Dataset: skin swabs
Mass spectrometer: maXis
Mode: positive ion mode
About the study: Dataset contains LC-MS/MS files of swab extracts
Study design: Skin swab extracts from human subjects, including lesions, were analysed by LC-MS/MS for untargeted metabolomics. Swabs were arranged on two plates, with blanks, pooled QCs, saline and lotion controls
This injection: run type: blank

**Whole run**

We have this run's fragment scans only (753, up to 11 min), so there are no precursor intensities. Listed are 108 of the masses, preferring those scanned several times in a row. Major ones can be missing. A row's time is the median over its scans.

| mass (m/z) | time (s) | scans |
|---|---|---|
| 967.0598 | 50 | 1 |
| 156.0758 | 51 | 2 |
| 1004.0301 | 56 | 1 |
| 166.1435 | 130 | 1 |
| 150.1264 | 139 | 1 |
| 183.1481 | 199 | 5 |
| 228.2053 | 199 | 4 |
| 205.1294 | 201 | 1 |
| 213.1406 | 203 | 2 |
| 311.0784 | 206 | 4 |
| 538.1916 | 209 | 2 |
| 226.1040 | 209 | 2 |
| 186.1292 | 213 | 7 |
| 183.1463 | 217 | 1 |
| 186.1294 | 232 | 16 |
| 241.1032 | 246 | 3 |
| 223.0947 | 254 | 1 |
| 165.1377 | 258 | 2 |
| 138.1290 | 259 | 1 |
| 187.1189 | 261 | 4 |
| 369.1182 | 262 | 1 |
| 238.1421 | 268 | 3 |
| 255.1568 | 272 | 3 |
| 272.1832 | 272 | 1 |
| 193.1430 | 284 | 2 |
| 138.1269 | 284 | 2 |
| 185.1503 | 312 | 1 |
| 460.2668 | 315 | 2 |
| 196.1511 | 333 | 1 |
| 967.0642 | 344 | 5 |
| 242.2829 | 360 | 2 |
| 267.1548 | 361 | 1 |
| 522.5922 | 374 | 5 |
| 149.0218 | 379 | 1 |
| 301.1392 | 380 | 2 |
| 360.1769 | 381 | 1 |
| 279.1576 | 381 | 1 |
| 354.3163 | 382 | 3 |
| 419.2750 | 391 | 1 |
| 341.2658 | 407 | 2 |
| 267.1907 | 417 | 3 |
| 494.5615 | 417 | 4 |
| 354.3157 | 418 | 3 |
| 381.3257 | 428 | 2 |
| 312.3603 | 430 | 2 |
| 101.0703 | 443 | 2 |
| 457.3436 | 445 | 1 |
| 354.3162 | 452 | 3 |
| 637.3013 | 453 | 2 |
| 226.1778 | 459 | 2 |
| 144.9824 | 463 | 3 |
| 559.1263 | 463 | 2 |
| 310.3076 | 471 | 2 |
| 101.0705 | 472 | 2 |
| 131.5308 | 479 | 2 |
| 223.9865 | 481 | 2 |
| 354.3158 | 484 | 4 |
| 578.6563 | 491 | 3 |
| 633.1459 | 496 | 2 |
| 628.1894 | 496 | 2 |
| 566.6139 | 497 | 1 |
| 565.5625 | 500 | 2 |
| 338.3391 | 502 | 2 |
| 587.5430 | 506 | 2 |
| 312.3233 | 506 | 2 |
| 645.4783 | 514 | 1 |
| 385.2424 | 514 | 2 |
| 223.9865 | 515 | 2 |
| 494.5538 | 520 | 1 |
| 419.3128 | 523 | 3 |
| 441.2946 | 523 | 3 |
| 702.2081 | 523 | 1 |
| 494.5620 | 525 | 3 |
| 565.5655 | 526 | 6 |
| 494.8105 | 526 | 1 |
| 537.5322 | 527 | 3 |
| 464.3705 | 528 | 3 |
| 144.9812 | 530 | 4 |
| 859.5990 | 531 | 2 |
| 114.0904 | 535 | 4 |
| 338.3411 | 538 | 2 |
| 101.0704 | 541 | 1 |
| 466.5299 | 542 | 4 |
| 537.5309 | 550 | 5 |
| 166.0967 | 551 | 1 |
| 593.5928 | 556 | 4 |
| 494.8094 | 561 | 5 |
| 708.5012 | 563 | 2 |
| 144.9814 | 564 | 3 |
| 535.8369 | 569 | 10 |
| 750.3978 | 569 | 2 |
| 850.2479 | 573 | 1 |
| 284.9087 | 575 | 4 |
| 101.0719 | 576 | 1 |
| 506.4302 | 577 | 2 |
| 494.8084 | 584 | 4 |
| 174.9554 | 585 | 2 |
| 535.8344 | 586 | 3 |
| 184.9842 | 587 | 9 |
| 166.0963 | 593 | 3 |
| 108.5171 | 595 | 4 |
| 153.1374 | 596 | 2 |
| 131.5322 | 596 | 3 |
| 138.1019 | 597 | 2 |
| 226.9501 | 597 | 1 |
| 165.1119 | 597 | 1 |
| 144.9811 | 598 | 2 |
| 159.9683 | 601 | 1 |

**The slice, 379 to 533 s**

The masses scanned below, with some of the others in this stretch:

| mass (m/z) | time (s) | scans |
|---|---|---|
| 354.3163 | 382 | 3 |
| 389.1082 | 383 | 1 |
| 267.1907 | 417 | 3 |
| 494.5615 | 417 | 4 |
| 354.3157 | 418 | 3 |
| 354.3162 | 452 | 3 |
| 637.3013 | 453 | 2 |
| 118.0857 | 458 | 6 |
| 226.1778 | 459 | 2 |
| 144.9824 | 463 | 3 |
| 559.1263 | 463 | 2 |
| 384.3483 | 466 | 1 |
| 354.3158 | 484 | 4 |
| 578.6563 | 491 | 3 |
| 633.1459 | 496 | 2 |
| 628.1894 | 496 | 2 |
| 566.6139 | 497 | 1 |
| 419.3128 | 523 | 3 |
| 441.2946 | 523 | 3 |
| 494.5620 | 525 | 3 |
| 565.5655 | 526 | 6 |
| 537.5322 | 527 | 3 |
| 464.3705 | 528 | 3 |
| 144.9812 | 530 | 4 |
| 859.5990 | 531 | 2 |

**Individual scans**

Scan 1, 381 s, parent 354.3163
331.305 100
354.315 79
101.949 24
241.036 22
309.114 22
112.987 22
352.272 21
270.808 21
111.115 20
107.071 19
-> The ion is C23H41NNa+. Another ion of the same compound would help confirm this. Some main peaks are unassigned, so the spectrum may be mixed.

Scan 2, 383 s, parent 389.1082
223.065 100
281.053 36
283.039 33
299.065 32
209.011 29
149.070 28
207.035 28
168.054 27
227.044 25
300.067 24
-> Ranked ion formulas (unconfirmed): C17H17N4O7+ 0.09. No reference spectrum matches.

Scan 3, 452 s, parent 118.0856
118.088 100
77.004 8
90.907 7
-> Ion formula probably C5H12NO2+. This scan alone may not settle the call.

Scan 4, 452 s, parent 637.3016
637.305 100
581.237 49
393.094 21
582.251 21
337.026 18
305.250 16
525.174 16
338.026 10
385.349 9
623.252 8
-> Precursor loses C4H8 to 581.237. No formula scored well. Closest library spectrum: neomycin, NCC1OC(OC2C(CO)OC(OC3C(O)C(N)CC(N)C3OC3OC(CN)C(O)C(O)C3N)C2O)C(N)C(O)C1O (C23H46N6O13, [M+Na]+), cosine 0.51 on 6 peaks; too weak to name it.

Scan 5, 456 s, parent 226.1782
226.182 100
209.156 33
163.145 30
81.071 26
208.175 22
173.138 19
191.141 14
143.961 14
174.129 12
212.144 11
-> The ion is C13H24NO2+. This scan alone may not settle the call.

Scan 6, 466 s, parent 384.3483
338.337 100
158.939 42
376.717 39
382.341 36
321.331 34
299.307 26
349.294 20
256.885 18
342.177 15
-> Ion formula probably C23H46NO3+. This scan alone may not settle the call. Some main peaks are unassigned, so the spectrum may be mixed.

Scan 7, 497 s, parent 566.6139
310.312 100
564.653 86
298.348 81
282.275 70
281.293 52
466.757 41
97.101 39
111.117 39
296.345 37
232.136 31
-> Fragments with one fitting formula: 111.117 C8H15+, 97.101 C7H13+. No formula scored well. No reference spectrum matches.

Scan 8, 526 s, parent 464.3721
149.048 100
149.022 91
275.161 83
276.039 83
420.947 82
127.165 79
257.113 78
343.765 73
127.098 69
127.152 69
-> Ion formula probably C28H50NO4+. Some main peaks are unassigned, so the spectrum may be mixed.

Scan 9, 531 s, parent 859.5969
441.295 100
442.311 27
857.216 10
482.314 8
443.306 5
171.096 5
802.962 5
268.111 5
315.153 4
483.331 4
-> Ion formula probably C52H84NaO8+. Another ion of the same compound would help confirm this. Confidence 0.69.
Peaks: 315.153: C17H24NaO4+

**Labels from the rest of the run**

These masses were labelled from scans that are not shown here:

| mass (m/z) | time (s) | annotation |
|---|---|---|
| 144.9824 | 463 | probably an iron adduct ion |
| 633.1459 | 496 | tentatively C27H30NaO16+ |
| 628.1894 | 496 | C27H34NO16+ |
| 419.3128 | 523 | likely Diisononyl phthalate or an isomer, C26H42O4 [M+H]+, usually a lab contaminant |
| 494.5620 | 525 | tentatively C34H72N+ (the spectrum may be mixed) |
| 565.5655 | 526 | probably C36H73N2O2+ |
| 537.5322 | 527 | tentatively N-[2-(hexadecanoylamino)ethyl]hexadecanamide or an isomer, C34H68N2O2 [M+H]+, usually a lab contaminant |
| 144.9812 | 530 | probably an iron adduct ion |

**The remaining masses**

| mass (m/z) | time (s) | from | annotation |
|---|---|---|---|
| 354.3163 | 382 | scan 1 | probably C23H41NNa+ (the spectrum may be mixed) |
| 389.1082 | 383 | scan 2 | unlabelled |
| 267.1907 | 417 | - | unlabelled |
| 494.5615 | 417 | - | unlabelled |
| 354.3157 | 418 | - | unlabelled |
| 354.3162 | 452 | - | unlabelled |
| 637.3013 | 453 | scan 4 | unlabelled |
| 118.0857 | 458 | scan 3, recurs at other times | tentatively C5H12NO2+ (perhaps background, or a peak's tail) |
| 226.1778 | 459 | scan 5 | probably C13H24NO2+ |
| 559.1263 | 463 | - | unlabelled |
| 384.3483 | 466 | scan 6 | tentatively C23H46NO3+ (the spectrum may be mixed) |
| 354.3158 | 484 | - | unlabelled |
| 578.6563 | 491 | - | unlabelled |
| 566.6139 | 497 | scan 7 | unlabelled |
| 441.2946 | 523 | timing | probably [M+Na]+ of the molecule that gives 419.3128 (likely Diisononyl phthalate or an isomer), usually a lab contaminant |
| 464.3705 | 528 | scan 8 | tentatively C28H50NO4+ (the spectrum may be mixed) |
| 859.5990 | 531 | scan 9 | tentatively C52H84NaO8+ |

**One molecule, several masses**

- At 523 s, 2 masses probably come from one molecule, likely Diisononyl phthalate or an isomer (C26H42O4), usually a lab contaminant: 419.3128 [M+H]+ and 441.2946 [M+Na]+.